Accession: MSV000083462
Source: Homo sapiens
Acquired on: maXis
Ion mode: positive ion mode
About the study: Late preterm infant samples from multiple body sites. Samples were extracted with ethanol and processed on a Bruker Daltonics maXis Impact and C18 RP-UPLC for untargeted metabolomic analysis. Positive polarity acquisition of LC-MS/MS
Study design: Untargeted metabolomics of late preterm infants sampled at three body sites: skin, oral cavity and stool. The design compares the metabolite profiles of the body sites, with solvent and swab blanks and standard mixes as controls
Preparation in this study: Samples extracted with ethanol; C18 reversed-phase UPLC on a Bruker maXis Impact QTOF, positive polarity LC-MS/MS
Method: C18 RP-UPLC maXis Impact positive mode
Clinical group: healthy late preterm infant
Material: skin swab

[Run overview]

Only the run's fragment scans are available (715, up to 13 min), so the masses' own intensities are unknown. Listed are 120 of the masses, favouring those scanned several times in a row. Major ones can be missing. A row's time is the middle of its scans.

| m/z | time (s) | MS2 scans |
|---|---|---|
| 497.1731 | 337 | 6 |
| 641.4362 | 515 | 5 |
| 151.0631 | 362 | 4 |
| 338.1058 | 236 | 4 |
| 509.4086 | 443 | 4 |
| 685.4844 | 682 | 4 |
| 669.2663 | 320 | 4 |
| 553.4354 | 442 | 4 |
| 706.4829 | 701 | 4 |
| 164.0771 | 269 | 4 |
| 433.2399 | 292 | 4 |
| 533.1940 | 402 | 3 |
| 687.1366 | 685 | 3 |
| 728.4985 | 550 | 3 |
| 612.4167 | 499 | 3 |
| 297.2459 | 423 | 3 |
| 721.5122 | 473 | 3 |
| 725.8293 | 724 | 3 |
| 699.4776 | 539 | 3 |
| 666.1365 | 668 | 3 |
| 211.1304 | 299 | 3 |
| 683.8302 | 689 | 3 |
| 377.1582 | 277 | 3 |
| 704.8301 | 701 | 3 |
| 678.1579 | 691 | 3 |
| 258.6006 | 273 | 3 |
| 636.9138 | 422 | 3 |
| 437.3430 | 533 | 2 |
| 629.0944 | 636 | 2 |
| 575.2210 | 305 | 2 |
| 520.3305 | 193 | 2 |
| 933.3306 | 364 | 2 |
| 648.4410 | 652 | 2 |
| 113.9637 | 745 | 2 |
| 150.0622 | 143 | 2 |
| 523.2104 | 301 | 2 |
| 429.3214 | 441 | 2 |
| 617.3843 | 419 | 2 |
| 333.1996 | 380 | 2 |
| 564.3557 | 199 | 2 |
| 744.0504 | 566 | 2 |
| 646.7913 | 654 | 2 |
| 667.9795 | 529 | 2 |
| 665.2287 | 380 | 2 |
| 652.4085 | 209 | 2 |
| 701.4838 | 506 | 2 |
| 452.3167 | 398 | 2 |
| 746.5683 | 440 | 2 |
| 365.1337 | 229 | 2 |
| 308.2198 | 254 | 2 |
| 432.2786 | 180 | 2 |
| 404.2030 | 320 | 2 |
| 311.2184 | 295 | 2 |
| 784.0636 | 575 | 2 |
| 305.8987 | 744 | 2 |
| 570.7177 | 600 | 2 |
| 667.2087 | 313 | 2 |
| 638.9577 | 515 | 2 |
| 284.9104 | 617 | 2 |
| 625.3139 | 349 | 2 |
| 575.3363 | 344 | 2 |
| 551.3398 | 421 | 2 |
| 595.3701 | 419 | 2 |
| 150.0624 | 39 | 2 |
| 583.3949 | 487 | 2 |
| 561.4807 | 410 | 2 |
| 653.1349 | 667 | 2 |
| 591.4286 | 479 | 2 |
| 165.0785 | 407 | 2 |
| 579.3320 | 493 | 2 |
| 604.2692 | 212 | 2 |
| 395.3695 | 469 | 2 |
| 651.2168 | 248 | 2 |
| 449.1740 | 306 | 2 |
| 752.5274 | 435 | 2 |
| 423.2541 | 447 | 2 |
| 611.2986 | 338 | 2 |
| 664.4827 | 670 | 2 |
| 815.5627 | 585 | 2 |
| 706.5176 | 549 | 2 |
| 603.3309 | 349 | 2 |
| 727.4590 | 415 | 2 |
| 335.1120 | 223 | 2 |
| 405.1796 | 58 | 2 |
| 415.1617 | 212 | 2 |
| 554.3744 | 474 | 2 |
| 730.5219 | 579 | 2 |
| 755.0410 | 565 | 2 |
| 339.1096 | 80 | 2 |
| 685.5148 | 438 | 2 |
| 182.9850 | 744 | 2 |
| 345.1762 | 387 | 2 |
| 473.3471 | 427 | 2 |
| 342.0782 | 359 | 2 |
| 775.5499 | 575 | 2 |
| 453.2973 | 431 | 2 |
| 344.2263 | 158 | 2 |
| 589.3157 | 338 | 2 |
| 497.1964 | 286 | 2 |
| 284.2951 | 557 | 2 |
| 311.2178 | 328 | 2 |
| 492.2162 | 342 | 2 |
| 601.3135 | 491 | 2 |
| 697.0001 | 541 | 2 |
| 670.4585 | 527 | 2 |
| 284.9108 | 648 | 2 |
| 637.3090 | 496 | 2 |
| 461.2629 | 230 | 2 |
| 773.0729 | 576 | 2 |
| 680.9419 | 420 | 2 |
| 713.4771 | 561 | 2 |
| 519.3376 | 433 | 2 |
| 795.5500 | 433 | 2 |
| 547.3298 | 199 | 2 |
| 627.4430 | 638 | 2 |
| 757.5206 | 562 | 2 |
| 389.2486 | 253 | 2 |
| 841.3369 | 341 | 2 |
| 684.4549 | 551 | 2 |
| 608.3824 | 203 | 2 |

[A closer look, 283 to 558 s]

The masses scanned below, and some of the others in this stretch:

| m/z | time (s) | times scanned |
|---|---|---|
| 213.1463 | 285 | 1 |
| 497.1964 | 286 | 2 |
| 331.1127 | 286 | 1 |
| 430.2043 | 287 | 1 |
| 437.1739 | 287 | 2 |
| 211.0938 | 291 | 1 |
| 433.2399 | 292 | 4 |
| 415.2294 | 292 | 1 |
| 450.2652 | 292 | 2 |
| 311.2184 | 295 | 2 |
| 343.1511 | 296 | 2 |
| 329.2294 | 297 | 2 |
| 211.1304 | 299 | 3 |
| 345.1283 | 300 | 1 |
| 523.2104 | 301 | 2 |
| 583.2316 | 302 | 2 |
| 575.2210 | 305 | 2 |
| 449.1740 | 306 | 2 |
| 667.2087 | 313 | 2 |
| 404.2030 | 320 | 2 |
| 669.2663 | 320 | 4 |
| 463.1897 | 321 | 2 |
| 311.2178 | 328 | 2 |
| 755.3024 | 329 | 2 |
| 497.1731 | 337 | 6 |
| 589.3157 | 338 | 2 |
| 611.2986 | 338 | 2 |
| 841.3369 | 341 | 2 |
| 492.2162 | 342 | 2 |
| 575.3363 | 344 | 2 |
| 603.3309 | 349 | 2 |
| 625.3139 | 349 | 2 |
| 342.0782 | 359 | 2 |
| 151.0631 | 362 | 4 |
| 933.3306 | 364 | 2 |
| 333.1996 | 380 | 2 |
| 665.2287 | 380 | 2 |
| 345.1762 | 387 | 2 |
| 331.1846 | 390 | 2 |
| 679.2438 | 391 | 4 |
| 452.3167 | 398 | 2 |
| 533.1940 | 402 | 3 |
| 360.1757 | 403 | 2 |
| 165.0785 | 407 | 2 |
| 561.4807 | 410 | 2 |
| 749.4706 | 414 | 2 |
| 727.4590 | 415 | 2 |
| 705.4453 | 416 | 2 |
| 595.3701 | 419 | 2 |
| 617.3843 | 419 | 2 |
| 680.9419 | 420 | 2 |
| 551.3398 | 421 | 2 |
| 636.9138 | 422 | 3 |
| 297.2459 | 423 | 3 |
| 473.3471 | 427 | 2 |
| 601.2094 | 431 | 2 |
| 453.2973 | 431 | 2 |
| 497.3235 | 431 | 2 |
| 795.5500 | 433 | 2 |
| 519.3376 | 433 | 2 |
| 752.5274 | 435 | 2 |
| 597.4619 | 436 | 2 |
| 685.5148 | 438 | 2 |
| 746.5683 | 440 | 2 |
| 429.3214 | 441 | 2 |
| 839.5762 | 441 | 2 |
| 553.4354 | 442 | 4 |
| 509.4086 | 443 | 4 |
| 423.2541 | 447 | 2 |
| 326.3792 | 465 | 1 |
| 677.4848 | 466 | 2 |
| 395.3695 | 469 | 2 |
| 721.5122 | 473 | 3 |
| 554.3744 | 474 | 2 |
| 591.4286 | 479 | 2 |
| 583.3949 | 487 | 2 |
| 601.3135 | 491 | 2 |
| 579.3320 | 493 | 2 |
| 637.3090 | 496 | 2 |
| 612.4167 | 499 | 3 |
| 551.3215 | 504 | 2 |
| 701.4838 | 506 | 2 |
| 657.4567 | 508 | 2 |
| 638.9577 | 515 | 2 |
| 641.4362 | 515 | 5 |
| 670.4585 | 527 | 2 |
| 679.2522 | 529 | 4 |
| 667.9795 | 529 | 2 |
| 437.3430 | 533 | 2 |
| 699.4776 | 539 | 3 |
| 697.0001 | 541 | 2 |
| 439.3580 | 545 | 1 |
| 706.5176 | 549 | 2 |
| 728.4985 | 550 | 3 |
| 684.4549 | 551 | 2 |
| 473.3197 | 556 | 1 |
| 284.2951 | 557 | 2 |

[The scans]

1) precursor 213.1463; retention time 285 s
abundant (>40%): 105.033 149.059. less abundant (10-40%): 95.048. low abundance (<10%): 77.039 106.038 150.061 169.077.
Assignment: Ion formula probably C12H21O3+. This scan alone may not settle the call.
Peak formulas, by exact mass:
  m/z 77.039 C6H5+
  m/z 95.048 C6H7O+ (loss of C6H14O2)
  m/z 105.033 C7H5O+

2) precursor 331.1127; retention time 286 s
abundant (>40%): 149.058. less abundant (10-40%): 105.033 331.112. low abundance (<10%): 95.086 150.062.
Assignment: Likely formula C16H20O6 ([M+Na]+, ion C16H20NaO6+).
Ranked candidates for C16H20O6 [M+Na]+:
  2-[2-(2-prop-2-enoyloxyethoxy)ethoxy]ethyl benzoate, C=CC(=O)OCCOCCOCCOC(=O)c1ccccc1, p=9%
  CCOC(=O)CC1(C2(c3ccccc3)OCCO2)OCCO1, p=8%
  other, p=83%
Peak formulas, by exact mass:
  m/z 149.058 C7H10NaO2+ (loss of C9H10O4)
  m/z 331.112 precursor

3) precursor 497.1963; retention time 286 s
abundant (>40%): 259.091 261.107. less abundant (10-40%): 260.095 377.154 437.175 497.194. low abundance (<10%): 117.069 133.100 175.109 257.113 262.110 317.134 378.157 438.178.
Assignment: Ion formula C22H34NaO11+; adduct and structure open. This scan alone may not settle the call. Much of the strong signal is not assigned to this ion.

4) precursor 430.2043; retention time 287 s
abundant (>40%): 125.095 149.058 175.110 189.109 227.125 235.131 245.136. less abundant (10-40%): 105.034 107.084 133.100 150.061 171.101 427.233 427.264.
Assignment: Ion formula C20H32NO9+; adduct and structure open. This scan alone may not settle the call. Much of the strong signal is not assigned to this ion.

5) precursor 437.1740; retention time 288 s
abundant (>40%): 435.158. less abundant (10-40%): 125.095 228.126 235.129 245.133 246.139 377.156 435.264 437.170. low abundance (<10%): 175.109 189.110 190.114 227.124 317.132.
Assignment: Ion formula probably C20H30NaO9+. This scan alone may not settle the call. Much of the strong signal is not assigned to this ion.

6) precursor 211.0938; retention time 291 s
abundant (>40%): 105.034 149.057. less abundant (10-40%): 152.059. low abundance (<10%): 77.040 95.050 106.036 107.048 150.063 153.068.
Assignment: No annotation.

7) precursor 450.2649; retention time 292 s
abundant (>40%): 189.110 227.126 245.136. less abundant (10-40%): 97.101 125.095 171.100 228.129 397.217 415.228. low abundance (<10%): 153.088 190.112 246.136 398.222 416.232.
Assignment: Ion formula probably C21H40NO9+.
Peak formulas, by exact mass:
  m/z 97.101 C7H13+
  m/z 125.095 C8H13O+
  m/z 227.126 C12H19O4+
  m/z 245.136 C12H21O5+
  m/z 415.228 C21H35O8+ (loss of H2O + NH3)

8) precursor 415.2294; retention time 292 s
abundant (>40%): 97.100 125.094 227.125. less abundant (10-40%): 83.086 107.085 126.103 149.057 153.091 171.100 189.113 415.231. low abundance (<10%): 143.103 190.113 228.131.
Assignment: Ion formula C21H35O8+; adduct and structure open.
Peak formulas, by exact mass:
  m/z 83.086 C6H11+
  m/z 97.100 C7H13+
  m/z 107.085 C8H11+
  m/z 153.091 C9H13O2+
  m/z 171.100 C9H15O3+
  m/z 189.113 C9H17O4+
  m/z 415.231 precursor

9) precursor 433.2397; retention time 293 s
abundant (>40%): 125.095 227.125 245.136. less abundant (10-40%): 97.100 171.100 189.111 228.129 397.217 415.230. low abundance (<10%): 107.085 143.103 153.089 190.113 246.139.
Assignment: Ion formula probably C21H37O9+. This scan alone may not settle the call. Much of the strong signal is not assigned to this ion.

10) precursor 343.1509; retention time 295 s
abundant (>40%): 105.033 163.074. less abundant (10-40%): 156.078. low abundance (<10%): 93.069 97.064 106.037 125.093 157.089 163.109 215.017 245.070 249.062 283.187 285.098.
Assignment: [M+H]+ of C20H22O5; a weak lead is Di(propylene glycol) dibenzoate, CC(COCC(C)OC(=O)c1ccccc1)OC(=O)c1ccccc1 or something close to it. This scan alone may not settle the call.
Ranked candidates for C20H22O5 [M+H]+:
  Di(propylene glycol) dibenzoate, CC(COCC(C)OC(=O)c1ccccc1)OC(=O)c1ccccc1, p=33%
  2-(2-benzoyloxypropoxy)propyl benzoate, CC(COC(=O)c1ccccc1)OCC(C)OC(=O)c1ccccc1, p=17%
  3-(3-benzoyloxypropoxy)propyl benzoate, O=C(OCCCOCCCOC(=O)c1ccccc1)c1ccccc1, p=8%
  3-(2-benzoyloxypropoxy)propyl benzoate, CC(COCCCOC(=O)c1ccccc1)OC(=O)c1ccccc1, p=3%
  other, p=39%
Peak formulas, by exact mass:
  m/z 97.064 C6H9O+
  m/z 105.033 C7H5O+
  m/z 163.074 C10H11O2+ (loss of C10H12O3)

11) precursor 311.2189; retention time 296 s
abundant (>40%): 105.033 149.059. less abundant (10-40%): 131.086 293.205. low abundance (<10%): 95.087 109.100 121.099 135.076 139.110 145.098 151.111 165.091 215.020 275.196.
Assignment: Likely formula C18H30O4 ([M+H]+, ion C18H31O4+).
Peak formulas, by exact mass:
  m/z 95.087 C7H11+
  m/z 105.033 C7H5O+
  m/z 109.100 C8H13+
  m/z 131.086 C10H11+
  m/z 149.059 C9H9O2+
  m/z 151.111 C10H15O+ (loss of C8H16O3)
  m/z 165.091 C10H13O2+ (loss of C8H18O2)

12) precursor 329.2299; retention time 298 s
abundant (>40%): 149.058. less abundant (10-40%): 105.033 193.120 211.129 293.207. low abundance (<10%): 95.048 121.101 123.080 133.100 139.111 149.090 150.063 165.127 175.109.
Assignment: Likely formula C18H32O5 ([M+H]+, ion C18H33O5+).
Peak formulas, by exact mass:
  m/z 95.048 C6H7O+
  m/z 105.033 C7H5O+
  m/z 121.101 C9H13+
  m/z 123.080 C8H11O+
  m/z 133.100 C10H13+
  m/z 139.111 C9H15O+ (loss of C9H18O4)
  m/z 149.058 C9H9O2+
  m/z 165.127 C11H17O+ (loss of C7H16O4)

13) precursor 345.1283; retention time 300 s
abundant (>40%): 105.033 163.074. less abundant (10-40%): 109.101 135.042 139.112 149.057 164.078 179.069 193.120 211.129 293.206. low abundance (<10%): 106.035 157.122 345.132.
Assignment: Tentative formulas, best first: C14H21N2O8+, score 0.26; C12H22N2NaO8+, score 0.17.

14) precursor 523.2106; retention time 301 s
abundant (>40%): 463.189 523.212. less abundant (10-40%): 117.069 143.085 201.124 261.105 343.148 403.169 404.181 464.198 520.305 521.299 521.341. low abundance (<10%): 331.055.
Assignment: Likely formula C24H36O11 ([M+Na]+, ion C24H36NaO11+).

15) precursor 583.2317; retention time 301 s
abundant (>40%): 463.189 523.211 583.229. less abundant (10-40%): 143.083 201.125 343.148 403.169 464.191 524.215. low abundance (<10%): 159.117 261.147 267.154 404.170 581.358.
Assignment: Mass differences fit C2H4O2 to 523.211, C6H12O6 to 403.169.

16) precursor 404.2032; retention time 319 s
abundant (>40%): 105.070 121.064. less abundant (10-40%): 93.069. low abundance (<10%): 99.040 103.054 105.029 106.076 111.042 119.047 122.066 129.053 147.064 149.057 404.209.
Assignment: Likely formula C22H26O6 ([M+NH4]+, ion C22H30NO6+).
Ranked candidates for C22H26O6 [M+NH4]+:
  Cc1ccc(C2OC3COC(c4ccc(C)cc4)OC3C(C(O)CO)O2)cc1, p=47%
  Cc1ccc(C2OCC(C(O)C(O)C3COC(c4ccc(C)cc4)O3)O2)cc1, p=9%
  Cc1ccccc1C1OC2COC(c3ccccc3C)OC2C(C(O)CO)O1, p=4%
  Cc1ccc(C2OCC(C3OC(c4ccc(C)cc4)OC3C(O)CO)O2)cc1, p=3%
  other, p=37%
Peak formulas, by exact mass:
  m/z 93.069 C7H9+
  m/z 105.070 C8H9+
  m/z 111.042 C6H7O2+
  m/z 121.064 C8H9O+
  m/z 129.053 C6H9O3+
  m/z 147.064 C6H11O4+
  m/z 404.209 precursor

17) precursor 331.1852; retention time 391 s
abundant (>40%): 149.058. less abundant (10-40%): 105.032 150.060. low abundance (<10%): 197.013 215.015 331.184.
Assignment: Tentatively 2-(2-heptoxyethoxy)ethyl benzoate, CCCCCCCOCCOCCOC(=O)c1ccccc1 (C18H28O4, [M+Na]+).
Ranked candidates for C18H28O4 [M+Na]+:
  2-(2-heptoxyethoxy)ethyl benzoate, CCCCCCCOCCOCCOC(=O)c1ccccc1, p=58%
  other, p=42%
Peak formulas, by exact mass:
  m/z 149.058 C7H10NaO2+ (loss of C11H18O2)

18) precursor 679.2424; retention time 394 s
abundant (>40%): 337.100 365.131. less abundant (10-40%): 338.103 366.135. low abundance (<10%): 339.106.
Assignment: Tentative formulas, best first: C29H43O18+, score 0.24.

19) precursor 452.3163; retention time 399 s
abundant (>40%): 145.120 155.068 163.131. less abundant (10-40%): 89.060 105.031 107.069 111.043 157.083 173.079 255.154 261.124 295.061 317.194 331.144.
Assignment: By mass alone: 163.131 C8H19O3+, 107.069 C4H11O3+, 89.060 C4H9O2+. Possible markers: 89.060 (polyethylene glycol unit).

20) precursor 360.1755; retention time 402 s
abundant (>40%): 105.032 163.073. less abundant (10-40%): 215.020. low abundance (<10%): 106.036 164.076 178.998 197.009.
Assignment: Tentative formulas, best first: C15H26N3O7+, score 0.08.

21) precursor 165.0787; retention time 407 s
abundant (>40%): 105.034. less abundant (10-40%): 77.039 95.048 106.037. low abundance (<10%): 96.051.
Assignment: Tentative formulas, best first: C7H9N4O+, score 0.26.

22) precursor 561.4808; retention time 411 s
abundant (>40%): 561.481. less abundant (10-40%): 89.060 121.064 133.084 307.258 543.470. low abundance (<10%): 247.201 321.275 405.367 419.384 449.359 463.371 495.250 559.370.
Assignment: Mass differences fit H2O to 543.470. By mass alone: 89.060 C4H9O2+. Possible markers: 89.060 (polyethylene glycol unit).

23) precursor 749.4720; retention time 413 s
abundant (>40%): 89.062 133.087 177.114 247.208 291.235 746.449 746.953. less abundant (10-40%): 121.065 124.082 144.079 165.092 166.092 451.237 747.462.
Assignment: By mass alone: 89.062 C4H9O2+. Possible markers: 89.062 (polyethylene glycol unit).

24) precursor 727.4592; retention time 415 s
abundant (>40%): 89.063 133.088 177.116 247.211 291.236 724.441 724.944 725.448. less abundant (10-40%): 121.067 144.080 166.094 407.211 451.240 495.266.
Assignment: Ion formula probably C37H68NaO12+. This ion alone may not settle the call.

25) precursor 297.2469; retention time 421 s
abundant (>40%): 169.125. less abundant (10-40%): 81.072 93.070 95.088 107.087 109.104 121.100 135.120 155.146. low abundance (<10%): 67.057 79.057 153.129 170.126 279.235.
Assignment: By mass alone: 107.087 C8H11+.

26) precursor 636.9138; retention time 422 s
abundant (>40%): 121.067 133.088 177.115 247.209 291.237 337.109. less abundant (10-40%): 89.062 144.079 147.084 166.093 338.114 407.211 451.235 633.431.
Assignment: By mass alone: 89.062 C4H9O2+. Possible markers: 89.062 (polyethylene glycol unit).

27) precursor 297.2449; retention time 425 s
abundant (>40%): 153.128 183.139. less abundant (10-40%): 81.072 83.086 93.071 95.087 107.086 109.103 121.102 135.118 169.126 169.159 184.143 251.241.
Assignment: Ion formula C18H33O3+; adduct and structure open. This scan alone may not settle the call.
Peak formulas, by exact mass:
  m/z 81.072 C6H9+
  m/z 83.086 C6H11+
  m/z 93.071 C7H9+
  m/z 95.087 C7H11+
  m/z 107.086 C8H11+ (loss of C10H22O3)
  m/z 109.103 C8H13+ (loss of C10H20O3)
  m/z 121.102 C9H13+ (loss of C9H20O3)
  m/z 135.118 C10H15+ (loss of C8H18O3)
  m/z 153.128 C10H17O+ (loss of C8H16O2)
  m/z 169.159 C11H21O+ (loss of C7H12O2)
  m/z 183.139 C11H19O2+ (loss of C7H14O)

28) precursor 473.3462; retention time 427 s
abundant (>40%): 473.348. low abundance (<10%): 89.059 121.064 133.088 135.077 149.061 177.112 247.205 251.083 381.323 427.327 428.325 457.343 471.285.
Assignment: Ion formula probably C26H49O7+. This scan alone may not settle the call.

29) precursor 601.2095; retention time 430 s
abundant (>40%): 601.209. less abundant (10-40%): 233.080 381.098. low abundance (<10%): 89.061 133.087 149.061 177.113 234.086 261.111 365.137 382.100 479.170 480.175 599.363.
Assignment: By mass alone: 89.061 C4H9O2+. Tentative formulas, best first: C22H37N2O17+, score 0.10.

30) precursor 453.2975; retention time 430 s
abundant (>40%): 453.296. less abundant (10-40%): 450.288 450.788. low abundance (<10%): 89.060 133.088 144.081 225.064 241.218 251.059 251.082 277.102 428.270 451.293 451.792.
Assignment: Ion formula probably C27H42NaO4+. This ion alone may not settle the call.

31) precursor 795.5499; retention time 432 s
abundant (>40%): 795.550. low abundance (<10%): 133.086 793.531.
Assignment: Ion formula probably C39H80NaO14+. This ion alone may not settle the call.

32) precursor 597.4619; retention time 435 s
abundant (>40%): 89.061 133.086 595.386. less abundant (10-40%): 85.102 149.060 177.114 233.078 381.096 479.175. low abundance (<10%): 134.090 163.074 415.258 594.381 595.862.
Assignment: Ion formula probably C31H65O10+. This scan alone may not settle the call.
Ranked candidates for C31H64O10 [M+H]+:
  CCCCCCCCCCCCCOCCOCCOCCOCCOCCOCCOCCOCCOCCO, p=18%
  CC(C)CCCCCCCCCCOCCOCCOCCOCCOCCOCCOCCOCCOCCO, p=3%
  other, p=79%
Peak formulas, by exact mass:
  m/z 85.102 C6H13+
  m/z 89.061 C4H9O2+
  m/z 133.086 C6H13O3+
  m/z 149.060 C9H9O2+
  m/z 163.074 C10H11O2+
  m/z 177.114 C8H17O4+
  m/z 415.258 C18H39O10+ (loss of C13H26)

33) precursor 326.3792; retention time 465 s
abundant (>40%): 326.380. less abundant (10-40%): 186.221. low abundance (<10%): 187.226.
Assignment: [M]+ of C22H48N: Didecyl-dimethylammonium, CCCCCCCCCC[N+](C)(C)CCCCCCCCCC, or an isomer much like it. Likely class: Organonitrogen compounds.
Peak formulas, by exact mass:
  m/z 186.221 C12H28N+ (loss of C10H20)
  m/z 326.380 precursor

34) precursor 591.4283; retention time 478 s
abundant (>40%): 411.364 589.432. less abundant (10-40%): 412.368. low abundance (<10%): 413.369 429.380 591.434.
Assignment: Likely formula C35H58O7 ([M+H]+, ion C35H59O7+).
Ranked candidates for C35H58O7 [M+H]+:
  CCC(CCC(C)C1CCC2C3C(=O)C=C4CC(OC5OC(CO)C(O)C(O)C5O)CCC4(C)C3CCC12C)C(C)C, p=47%
  other, p=53%
Peak formulas, by exact mass:
  m/z 411.364 C29H47O+ (loss of C6H12O6)

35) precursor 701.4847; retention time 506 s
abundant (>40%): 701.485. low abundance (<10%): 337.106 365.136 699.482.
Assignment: Ion formula probably C36H70NaO11+. This scan alone may not settle the call.

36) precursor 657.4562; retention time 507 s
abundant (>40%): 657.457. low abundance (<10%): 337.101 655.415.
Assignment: Ion formula C34H66NaO10+; adduct and structure open. This ion alone may not settle the call.

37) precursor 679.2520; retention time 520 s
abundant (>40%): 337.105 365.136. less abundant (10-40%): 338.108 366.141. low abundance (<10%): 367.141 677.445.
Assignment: Tentative formulas, best first: C40H39O10+, score 0.17.

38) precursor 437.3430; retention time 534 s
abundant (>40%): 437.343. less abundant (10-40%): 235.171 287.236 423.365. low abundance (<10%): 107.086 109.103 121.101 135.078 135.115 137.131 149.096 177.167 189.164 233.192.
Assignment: Ion formula C30H45O2+; adduct and structure open.
Peak formulas, by exact mass:
  m/z 107.086 C8H11+
  m/z 109.103 C8H13+
  m/z 121.101 C9H13+
  m/z 137.131 C10H17+
  m/z 149.096 C10H13O+
  m/z 189.164 C14H21+
  m/z 233.192 C16H25O+
  m/z 235.171 C15H23O2+
  m/z 287.236 C20H31O+ (loss of C10H14O)
  m/z 437.343 precursor

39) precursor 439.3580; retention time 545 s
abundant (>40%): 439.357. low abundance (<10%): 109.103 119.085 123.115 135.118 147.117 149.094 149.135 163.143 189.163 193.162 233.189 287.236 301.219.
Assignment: Ion formula C30H47O2+; adduct and structure open.
Peak formulas, by exact mass:
  m/z 109.103 C8H13+
  m/z 119.085 C9H11+
  m/z 135.118 C10H15+
  m/z 147.117 C11H15+
  m/z 189.163 C14H21+
  m/z 233.189 C16H25O+
  m/z 287.236 C20H31O+ (loss of C10H16O)
  m/z 301.219 C20H29O2+ (loss of C10H18)
  m/z 439.357 precursor

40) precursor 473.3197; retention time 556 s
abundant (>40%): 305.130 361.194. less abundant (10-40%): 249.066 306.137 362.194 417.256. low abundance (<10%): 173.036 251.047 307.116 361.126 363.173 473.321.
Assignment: Likely formula C29H45O3P ([M+H]+, ion C29H46O3P+). Likely class: Benzene and substituted derivatives.
Ranked candidates for C29H45O3P [M+H]+:
  CC(C)(C)c1ccc(OP(C)(=O)Oc2ccc(C(C)(C)C)cc2C(C)(C)C)c(C(C)(C)C)c1, p=25%
  bis(2,4-ditert-butylphenyl) methyl phosphite, COP(Oc1ccc(C(C)(C)C)cc1C(C)(C)C)Oc1ccc(C(C)(C)C)cc1C(C)(C)C, p=14%
  Cc1cc(C(C)(C)C)c(OP(O)Oc2ccc(C(C)(C)C)cc2C(C)(C)C)c(C(C)(C)C)c1, p=11%
  other, p=50%
Peak formulas, by exact mass:
  m/z 249.066 C13H14O3P+
  m/z 305.130 C17H22O3P+ (loss of C12H24)
  m/z 361.194 C21H30O3P+ (loss of C8H16)
  m/z 417.256 C25H38O3P+ (loss of C4H8)
  m/z 473.321 precursor

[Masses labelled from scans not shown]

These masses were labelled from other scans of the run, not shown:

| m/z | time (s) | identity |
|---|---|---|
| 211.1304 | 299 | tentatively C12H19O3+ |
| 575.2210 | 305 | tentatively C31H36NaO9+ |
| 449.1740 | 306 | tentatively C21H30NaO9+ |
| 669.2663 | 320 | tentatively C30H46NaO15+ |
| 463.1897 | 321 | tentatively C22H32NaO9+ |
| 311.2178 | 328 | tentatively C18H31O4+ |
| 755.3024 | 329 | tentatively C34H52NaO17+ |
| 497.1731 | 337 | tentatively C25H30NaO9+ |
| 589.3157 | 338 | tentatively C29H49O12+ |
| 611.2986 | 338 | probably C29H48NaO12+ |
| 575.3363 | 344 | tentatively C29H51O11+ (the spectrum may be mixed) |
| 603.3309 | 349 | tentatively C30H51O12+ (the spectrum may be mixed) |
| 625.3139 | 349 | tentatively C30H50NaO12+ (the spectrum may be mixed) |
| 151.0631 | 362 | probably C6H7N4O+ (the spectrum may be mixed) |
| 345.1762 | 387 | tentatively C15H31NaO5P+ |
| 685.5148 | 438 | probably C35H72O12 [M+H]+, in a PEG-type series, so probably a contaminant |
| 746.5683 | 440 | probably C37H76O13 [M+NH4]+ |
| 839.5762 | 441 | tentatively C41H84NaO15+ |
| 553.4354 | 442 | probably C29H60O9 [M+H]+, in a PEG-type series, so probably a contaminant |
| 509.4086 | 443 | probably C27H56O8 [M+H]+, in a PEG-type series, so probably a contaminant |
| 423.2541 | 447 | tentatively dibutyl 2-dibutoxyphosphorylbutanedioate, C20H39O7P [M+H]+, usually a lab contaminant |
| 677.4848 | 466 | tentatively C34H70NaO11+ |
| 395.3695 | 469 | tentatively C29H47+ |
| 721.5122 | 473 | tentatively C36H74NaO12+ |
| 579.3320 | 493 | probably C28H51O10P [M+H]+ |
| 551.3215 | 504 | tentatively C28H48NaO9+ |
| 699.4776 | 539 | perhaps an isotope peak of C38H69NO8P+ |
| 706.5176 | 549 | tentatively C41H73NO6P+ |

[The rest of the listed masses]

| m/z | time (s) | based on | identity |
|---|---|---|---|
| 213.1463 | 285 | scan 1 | tentatively C12H21O3+ |
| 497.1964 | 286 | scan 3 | probably C22H34NaO11+ (the spectrum may be mixed) |
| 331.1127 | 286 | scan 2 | probably C16H20O6 [M+Na]+ |
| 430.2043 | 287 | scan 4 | probably C20H32NO9+ (the spectrum may be mixed) |
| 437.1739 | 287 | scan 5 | tentatively C20H30NaO9+ (the spectrum may be mixed) |
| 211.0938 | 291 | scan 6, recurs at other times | no label (perhaps background, or a peak's tail) |
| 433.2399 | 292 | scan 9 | tentatively C21H37O9+ (the spectrum may be mixed) |
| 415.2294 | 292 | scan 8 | C21H35O8+ |
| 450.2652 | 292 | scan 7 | tentatively C21H40NO9+ |
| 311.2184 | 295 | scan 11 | probably C18H30O4 [M+H]+ |
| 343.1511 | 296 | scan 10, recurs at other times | tentatively Di(propylene glycol) dibenzoate or an isomer, C20H22O5 [M+H]+, usually a lab contaminant (perhaps background, or a peak's tail) |
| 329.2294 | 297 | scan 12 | probably C18H32O5 [M+H]+ |
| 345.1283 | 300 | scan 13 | no label |
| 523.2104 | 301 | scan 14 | probably C24H36O11 [M+Na]+ |
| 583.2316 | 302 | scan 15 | no label |
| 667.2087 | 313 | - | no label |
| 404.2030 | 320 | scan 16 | probably C22H26O6 [M+NH4]+ |
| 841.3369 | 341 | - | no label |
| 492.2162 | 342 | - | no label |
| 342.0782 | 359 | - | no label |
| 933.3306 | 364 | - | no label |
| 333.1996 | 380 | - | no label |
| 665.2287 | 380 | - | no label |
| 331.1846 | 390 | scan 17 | tentatively 2-(2-heptoxyethoxy)ethyl benzoate, C18H28O4 [M+Na]+, usually a lab contaminant |
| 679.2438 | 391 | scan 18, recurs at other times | no label (perhaps background, or a peak's tail) |
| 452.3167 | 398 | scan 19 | no label |
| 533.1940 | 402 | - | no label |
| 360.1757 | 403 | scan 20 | no label |
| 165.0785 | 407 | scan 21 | no label |
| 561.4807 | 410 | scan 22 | no label |
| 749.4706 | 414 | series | probably a PEG-type polymer or detergent, in a series 44.026 Da apart in neutral mass |
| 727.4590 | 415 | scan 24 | tentatively C37H68NaO12+, in a PEG-type series, so probably a contaminant |
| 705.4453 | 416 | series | probably a PEG-type polymer or detergent, in a series 44.026 Da apart in neutral mass |
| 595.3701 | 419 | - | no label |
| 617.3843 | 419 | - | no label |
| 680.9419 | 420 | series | probably a PEG-type polymer or detergent, in a series 44.026 Da apart in neutral mass |
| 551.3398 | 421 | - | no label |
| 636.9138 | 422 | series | probably a PEG-type polymer or detergent, in a series 44.026 Da apart in neutral mass |
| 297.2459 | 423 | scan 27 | probably C18H33O3+ |
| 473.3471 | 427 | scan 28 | tentatively C26H49O7+ |
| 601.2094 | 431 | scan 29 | no label |
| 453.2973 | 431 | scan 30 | tentatively C27H42NaO4+, in a PEG-type series, so probably a contaminant |
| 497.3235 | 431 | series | probably a PEG-type polymer or detergent, in a series 44.026 Da apart in neutral mass |
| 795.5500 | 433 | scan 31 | tentatively C39H80NaO14+ |
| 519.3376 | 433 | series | probably a PEG-type polymer or detergent, in a series 44.026 Da apart in neutral mass |
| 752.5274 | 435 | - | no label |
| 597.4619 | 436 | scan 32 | tentatively C31H65O10+, in a PEG-type series, so probably a contaminant |
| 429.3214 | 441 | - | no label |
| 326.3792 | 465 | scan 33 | Didecyl-dimethylammonium or an isomer, C22H48N [M]+, usually a lab contaminant |
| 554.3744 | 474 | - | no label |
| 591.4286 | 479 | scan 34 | probably C35H58O7 [M+H]+ |
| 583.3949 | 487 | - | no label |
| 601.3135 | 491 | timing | probably [M+Na]+ of the molecule that gives 579.3320 (C28H51O10P) |
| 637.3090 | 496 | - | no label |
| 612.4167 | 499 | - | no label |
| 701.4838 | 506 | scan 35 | tentatively C36H70NaO11+ |
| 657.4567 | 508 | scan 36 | probably C34H66NaO10+ |
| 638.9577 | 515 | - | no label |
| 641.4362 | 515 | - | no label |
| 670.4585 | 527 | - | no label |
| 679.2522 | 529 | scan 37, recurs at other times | no label (perhaps background, or a peak's tail) |
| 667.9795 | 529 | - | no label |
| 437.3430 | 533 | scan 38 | C30H45O2+ |
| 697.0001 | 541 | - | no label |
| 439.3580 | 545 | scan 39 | C30H47O2+ |
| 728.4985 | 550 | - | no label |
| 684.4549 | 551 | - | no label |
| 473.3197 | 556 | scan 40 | probably C29H45O3P [M+H]+ |
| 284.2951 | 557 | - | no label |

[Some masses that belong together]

- At 493 s, 2 masses probably come from one molecule, C28H51O10P: 579.3320 [M+H]+ and 601.3135 [M+Na]+.